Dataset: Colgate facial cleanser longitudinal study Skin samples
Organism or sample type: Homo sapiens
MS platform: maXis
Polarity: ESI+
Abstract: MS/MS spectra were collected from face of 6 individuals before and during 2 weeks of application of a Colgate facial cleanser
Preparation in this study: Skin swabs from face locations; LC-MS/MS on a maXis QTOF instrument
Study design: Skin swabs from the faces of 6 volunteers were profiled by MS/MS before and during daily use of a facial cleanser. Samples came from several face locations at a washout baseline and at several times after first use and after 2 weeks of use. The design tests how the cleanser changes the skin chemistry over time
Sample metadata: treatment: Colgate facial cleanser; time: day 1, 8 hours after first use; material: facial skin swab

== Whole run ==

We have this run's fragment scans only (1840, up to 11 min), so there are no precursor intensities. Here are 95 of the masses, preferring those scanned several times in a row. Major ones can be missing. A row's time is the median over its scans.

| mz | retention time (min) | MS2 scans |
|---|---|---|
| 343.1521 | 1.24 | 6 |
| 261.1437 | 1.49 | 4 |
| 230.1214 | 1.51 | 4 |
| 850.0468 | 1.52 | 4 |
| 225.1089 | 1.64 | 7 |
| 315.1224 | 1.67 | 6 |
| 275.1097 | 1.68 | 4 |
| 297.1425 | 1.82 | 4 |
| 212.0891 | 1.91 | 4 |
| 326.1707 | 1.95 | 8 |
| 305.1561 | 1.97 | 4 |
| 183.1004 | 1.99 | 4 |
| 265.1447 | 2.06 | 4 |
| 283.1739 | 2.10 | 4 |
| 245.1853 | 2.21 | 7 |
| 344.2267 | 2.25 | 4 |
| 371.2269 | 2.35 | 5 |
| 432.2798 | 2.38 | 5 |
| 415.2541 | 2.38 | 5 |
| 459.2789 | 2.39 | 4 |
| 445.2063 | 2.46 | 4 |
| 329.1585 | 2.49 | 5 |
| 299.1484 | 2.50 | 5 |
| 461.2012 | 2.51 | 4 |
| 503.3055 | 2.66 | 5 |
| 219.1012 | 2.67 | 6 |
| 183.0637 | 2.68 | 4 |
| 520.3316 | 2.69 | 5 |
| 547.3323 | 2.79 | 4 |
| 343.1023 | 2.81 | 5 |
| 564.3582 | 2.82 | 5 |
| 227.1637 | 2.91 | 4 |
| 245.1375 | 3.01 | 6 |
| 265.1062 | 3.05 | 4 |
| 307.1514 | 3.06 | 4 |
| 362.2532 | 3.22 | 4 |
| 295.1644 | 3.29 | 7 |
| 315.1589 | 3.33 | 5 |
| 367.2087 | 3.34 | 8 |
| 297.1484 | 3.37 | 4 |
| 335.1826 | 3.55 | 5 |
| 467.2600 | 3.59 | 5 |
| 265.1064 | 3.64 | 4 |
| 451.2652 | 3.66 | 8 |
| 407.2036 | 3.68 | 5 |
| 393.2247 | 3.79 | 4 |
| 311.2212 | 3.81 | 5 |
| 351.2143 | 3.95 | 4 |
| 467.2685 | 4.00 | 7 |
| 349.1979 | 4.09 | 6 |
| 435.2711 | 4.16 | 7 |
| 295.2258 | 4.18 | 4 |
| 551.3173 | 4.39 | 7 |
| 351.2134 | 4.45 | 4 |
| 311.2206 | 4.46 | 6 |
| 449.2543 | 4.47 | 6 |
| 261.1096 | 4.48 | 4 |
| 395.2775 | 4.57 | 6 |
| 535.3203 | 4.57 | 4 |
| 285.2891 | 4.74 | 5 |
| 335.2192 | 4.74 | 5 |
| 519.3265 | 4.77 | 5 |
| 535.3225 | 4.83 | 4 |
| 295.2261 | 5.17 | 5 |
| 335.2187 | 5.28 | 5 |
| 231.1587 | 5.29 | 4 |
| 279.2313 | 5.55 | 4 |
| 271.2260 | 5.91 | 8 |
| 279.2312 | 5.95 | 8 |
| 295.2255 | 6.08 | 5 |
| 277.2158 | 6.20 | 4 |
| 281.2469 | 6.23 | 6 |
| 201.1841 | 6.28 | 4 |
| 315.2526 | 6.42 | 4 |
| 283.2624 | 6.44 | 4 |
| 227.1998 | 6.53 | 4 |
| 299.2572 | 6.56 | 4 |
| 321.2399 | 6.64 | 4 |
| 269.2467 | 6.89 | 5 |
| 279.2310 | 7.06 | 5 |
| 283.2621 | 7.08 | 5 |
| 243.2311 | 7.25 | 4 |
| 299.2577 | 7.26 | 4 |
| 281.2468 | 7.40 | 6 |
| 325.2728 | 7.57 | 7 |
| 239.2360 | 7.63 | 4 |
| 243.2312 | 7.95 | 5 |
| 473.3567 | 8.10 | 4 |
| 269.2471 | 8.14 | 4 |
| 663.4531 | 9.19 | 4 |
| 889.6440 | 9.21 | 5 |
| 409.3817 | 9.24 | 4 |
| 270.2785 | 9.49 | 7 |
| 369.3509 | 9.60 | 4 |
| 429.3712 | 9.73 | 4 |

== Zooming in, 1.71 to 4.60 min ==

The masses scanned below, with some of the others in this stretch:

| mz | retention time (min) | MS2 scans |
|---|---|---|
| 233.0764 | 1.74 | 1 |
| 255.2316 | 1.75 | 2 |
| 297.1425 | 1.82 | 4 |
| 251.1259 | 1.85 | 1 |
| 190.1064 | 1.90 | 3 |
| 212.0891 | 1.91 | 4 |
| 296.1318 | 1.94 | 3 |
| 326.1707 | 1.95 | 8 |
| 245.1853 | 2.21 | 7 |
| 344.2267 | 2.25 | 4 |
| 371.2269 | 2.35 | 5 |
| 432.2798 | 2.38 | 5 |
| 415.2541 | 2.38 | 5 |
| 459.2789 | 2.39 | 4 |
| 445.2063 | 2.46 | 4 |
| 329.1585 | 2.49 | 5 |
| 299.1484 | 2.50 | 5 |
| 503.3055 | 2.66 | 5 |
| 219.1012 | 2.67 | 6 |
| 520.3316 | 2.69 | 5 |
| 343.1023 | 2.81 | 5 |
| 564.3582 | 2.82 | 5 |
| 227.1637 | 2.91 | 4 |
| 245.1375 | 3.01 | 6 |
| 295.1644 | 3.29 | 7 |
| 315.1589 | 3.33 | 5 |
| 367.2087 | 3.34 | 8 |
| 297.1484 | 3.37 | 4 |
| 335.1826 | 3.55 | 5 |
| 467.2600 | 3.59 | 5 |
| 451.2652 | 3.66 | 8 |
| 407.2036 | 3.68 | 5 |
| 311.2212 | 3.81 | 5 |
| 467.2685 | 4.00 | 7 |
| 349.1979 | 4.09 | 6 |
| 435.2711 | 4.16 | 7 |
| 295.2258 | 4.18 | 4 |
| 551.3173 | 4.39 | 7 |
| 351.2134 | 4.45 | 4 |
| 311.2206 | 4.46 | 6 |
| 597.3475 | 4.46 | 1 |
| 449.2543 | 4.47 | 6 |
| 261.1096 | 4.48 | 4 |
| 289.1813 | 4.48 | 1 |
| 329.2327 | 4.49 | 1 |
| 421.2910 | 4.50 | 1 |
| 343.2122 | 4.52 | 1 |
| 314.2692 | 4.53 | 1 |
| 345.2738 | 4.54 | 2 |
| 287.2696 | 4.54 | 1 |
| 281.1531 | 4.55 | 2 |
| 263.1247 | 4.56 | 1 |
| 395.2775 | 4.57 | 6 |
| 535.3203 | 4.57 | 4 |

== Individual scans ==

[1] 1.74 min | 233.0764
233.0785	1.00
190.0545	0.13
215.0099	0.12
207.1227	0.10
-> Best ion formula, uncertain: C11H14NaO4+. This scan alone may not settle the call.

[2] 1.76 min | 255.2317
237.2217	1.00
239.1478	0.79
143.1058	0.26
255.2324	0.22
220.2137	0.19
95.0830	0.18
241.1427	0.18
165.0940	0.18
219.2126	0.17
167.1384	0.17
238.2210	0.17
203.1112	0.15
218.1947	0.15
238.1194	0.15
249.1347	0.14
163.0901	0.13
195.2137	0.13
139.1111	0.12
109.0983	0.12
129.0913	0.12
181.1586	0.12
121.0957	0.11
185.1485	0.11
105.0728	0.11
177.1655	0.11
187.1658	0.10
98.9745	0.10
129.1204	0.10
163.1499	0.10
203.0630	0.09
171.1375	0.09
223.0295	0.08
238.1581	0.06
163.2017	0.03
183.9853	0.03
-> Ion C16H31O2+, likely [M+H]+ of C16H30O2; structure open. Much of the strong signal is not assigned to this ion.

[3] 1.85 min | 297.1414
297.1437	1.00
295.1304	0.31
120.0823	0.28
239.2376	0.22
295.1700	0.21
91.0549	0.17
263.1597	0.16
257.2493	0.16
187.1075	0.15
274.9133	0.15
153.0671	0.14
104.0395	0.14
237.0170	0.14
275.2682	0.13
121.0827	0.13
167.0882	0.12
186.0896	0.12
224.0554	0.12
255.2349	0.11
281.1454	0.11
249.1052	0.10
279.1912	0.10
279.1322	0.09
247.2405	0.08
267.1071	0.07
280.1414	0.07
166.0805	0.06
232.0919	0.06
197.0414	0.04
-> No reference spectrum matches. No formula scored well. Neutral losses: H2O to 279.1322. Low-mass fragments fit 91.0549 C7H7+.

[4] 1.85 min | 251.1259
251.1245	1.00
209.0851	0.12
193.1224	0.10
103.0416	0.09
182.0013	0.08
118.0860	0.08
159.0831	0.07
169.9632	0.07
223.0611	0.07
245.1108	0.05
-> Best ion formula, uncertain: C12H20NaO4+. This scan alone may not settle the call.

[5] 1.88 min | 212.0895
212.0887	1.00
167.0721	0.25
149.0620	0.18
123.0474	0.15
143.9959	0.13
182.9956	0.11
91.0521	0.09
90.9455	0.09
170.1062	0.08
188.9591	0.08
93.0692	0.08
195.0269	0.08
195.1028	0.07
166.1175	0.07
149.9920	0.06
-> Best ion formula, uncertain: C8H15NNaO4+. This scan alone may not settle the call.

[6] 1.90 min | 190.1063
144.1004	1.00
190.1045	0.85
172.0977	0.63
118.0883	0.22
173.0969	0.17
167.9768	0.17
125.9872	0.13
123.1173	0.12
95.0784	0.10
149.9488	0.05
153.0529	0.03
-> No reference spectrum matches. Tentative formulas, best first: C8H16NO4+ 0.91. If right, neutral C8H15NO4, [M+H]+. Under C8H16NO4+: assigned product ions: 172.0977 C8H14NO3+, 144.1004 C7H14NO2+. Neutral losses: CH2O2 to 144.1004.

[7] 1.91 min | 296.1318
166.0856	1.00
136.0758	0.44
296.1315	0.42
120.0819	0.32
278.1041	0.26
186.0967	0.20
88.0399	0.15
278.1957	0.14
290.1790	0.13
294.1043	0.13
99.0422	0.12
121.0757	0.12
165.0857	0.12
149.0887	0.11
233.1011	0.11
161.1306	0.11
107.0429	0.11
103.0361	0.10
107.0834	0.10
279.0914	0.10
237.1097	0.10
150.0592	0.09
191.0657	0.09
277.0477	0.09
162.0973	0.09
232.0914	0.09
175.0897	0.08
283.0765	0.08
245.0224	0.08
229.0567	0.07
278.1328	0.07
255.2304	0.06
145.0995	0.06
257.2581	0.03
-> [M+H]+ of C14H18N2O5; a weak lead is Glutamylphenylalanine, NC(CCC(=O)NC(Cc1ccccc1)C(=O)O)C(=O)O or something close to it. The selected precursor is its M+1 isotope peak. (p = 0.60)

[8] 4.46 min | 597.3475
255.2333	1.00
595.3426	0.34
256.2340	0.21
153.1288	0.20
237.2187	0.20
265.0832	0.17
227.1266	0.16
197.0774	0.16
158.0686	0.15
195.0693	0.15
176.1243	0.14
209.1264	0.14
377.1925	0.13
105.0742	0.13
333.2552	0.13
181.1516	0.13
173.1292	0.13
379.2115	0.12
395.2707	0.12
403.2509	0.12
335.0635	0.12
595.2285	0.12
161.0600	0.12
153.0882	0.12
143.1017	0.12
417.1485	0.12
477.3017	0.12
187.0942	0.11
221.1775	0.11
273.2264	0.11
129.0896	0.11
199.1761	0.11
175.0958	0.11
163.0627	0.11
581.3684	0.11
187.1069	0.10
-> Best ion formula, uncertain: C28H53O13+. This scan alone may not settle the call. Much of the strong signal is not assigned to this ion.

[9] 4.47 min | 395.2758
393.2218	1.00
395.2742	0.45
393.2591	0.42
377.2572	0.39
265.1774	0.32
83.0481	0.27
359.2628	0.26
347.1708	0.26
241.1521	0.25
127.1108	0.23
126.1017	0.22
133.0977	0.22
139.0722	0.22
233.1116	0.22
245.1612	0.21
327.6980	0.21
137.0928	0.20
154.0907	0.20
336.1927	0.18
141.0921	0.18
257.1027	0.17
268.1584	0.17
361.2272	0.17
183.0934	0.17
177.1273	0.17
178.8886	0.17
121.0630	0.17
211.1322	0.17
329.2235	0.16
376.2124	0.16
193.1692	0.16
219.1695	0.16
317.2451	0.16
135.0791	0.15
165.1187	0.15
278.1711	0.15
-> Best ion formula, uncertain: C23H39O5+. This scan alone may not settle the call. Much of the strong signal is not assigned to this ion.

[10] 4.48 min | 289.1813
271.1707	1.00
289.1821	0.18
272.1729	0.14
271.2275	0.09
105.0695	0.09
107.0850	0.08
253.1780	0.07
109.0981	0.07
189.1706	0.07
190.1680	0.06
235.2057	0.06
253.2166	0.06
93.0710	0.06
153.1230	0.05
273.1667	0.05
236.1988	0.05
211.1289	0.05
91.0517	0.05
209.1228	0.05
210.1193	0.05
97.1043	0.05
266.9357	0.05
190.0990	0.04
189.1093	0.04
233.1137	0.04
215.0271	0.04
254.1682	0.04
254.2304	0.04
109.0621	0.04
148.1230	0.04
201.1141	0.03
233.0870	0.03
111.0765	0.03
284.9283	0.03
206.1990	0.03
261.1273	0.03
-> Ion C15H29O3S+, likely [M+H]+ of C15H28O3S; structure open. This scan alone may not settle the call. (p = 0.74).
Peaks:
  93.0710 = C7H9+
  105.0695 = C8H9+
  107.0850 = C8H11+
  253.1780 = C15H25O3+
  271.1707 = C15H27O2S+
  289.1821 = C15H29O3S+ precursor

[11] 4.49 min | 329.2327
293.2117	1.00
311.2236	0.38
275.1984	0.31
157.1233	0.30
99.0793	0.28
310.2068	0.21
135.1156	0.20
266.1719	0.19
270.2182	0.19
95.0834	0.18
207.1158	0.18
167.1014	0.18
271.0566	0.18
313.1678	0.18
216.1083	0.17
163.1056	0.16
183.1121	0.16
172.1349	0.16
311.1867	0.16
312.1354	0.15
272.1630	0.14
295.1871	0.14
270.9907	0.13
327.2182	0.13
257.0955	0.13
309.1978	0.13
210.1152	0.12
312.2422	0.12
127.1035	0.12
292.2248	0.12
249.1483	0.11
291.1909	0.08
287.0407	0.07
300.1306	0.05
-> Ion C18H33O5+, likely [M+H]+ of C18H32O5; structure open.

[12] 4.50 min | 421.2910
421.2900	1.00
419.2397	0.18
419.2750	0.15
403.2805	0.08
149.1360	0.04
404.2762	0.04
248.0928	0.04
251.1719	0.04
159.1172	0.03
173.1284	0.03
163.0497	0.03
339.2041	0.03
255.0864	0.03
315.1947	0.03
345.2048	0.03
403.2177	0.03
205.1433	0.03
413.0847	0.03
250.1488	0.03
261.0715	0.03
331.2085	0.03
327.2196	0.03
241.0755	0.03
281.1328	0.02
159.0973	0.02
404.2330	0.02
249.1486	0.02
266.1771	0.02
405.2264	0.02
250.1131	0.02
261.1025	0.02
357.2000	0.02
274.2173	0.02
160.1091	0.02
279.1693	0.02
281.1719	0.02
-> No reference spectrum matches. No formula scored well. Neutral losses: H2O to 403.2805. Low-mass fragments fit 159.1172 C12H15+.

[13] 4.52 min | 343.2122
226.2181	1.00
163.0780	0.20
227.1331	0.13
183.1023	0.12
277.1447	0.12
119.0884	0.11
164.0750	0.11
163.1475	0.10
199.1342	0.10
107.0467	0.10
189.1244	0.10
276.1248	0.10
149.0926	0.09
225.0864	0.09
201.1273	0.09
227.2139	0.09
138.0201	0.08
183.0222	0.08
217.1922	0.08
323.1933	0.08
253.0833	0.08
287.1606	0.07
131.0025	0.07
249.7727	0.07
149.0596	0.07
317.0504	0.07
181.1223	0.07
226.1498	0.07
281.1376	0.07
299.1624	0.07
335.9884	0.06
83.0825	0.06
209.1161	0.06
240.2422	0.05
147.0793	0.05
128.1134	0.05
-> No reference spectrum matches. No formula scored well. Neutral losses: C6H12O6 to 163.1475. Low-mass fragments fit 163.1475 C12H19+.

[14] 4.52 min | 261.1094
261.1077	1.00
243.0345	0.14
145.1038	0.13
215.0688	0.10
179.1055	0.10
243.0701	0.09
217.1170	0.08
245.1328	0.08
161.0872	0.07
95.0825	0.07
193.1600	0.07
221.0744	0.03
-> Best ion formula, uncertain: C13H18NaO4+.

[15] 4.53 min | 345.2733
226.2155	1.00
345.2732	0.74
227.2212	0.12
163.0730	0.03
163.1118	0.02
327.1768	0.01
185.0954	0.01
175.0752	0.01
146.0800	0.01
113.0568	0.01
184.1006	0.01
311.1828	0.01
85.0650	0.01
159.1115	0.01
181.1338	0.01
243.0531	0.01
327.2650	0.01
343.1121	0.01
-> [M+H]+ of C18H36N2O4; a weak lead is CCCCCCCCCCCC(=O)NCCN(CCO)CC(=O)O or something close to it. (p = 0.69).
Peaks:
  226.2155 = C14H28NO+
  345.2732 = C18H37N2O4+ precursor

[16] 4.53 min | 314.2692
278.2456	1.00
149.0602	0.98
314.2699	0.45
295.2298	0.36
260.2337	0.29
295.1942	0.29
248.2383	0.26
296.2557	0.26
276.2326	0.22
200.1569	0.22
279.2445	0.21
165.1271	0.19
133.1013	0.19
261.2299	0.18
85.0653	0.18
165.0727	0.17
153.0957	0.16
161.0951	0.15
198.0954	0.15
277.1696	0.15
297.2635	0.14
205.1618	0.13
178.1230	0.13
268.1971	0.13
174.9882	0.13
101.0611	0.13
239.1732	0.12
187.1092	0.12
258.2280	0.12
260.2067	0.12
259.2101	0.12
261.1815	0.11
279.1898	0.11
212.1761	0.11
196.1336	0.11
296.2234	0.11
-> The ion is C18H36NO3+.

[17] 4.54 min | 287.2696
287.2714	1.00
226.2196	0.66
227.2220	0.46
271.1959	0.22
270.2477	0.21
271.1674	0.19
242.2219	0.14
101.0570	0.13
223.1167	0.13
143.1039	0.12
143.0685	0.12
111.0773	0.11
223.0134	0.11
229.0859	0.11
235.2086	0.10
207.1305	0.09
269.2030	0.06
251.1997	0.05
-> Best ion formula, uncertain: C16H35N2O2+. This scan alone may not settle the call. Much of the strong signal is not assigned to this ion.

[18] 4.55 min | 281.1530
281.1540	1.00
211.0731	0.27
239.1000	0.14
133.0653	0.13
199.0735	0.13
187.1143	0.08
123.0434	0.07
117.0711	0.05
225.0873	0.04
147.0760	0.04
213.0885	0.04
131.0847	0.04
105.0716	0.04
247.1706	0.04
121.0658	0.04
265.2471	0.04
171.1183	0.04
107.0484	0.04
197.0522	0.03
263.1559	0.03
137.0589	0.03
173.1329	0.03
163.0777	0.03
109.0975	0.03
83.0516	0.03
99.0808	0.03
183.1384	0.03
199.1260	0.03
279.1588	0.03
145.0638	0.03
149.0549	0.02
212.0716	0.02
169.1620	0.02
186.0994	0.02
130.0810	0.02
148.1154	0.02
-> Best ion formula, uncertain: C19H21O2+.

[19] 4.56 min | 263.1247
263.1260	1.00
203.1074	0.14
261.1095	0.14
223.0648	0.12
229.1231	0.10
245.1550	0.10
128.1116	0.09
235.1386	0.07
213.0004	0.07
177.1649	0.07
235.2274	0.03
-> Best ion formula, uncertain: C13H20NaO4+.

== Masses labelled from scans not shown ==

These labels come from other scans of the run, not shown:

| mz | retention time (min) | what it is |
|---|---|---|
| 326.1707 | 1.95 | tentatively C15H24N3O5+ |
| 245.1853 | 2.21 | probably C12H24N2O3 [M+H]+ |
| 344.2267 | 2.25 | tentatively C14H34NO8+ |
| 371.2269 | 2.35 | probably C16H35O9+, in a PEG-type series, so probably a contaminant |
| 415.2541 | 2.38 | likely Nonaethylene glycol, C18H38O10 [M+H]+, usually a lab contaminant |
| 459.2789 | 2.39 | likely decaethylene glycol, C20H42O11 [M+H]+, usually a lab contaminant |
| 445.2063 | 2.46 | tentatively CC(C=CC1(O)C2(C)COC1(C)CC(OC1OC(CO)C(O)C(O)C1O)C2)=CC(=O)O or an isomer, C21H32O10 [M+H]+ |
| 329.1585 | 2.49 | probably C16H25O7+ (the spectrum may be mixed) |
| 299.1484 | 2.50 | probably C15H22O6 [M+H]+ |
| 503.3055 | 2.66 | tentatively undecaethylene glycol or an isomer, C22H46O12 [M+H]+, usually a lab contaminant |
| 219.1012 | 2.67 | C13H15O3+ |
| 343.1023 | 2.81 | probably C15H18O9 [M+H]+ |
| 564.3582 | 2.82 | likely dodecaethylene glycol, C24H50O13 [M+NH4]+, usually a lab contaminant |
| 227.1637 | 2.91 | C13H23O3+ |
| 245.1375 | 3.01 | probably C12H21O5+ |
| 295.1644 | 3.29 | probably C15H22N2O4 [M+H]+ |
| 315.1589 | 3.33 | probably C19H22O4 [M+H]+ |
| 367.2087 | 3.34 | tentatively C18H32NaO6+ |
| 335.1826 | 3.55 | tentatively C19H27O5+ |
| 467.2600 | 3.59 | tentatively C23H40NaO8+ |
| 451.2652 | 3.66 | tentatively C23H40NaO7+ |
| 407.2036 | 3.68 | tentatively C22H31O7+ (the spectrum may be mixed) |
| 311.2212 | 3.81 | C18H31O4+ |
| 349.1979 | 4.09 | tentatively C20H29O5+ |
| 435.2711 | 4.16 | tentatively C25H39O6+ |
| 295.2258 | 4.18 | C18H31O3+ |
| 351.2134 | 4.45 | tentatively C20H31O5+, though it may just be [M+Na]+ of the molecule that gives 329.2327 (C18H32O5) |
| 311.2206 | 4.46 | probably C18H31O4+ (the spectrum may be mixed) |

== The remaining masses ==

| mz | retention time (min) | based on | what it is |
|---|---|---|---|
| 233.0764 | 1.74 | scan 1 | tentatively C11H14NaO4+ |
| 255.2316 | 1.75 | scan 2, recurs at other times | probably C16H30O2 [M+H]+ (the spectrum may be mixed) (perhaps background, or a peak's tail) |
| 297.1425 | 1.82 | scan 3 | unknown |
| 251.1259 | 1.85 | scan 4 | tentatively C12H20NaO4+ |
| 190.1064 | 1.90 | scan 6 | unknown |
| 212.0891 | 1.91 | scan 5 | tentatively C8H15NNaO4+ |
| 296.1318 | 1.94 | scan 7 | perhaps an isotope peak of C14H19N2O5+ |
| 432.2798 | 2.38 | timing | probably [M+NH4]+ of the molecule that gives 415.2541 (likely Nonaethylene glycol), usually a lab contaminant |
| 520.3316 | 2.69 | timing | probably [M+NH4]+ of the molecule that gives 503.3055 (tentatively undecaethylene glycol or an isomer), usually a lab contaminant |
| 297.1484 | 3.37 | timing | probably [M+H-H2O]+ of the molecule that gives 315.1589 (C19H22O4) |
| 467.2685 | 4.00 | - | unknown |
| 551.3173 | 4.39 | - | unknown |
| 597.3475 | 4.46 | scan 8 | tentatively C28H53O13+ (the spectrum may be mixed) |
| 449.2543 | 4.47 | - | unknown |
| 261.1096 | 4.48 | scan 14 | tentatively C13H18NaO4+ |
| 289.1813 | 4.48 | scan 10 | probably C15H28O3S [M+H]+ |
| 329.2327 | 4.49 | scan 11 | probably C18H32O5 [M+H]+ |
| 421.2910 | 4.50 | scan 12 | unknown |
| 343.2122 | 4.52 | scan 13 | unknown |
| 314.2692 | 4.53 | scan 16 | probably C18H36NO3+ |
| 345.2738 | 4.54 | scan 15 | tentatively CCCCCCCCCCCC(=O)NCCN(CCO)CC(=O)O or an isomer, C18H36N2O4 [M+H]+, usually a lab contaminant |
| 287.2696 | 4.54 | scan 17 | tentatively C16H35N2O2+ (the spectrum may be mixed) |
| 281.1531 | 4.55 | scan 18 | tentatively C19H21O2+ |
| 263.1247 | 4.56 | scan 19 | tentatively C13H20NaO4+ |
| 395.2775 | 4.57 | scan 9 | tentatively C23H39O5+ (the spectrum may be mixed) |
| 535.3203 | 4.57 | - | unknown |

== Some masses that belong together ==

- At 2.38 min, 2 masses probably come from one molecule, likely Nonaethylene glycol (C18H38O10), usually a lab contaminant: 415.2541 [M+H]+ and 432.2798 [M+NH4]+.
- At 2.66 min, 2 masses probably come from one molecule, tentatively undecaethylene glycol or an isomer (C22H46O12), usually a lab contaminant: 503.3055 [M+H]+ and 520.3316 [M+NH4]+.
- At 3.33 min, 2 masses probably come from one molecule, C19H22O4: 315.1589 [M+H]+ and 297.1484 [M+H-H2O]+.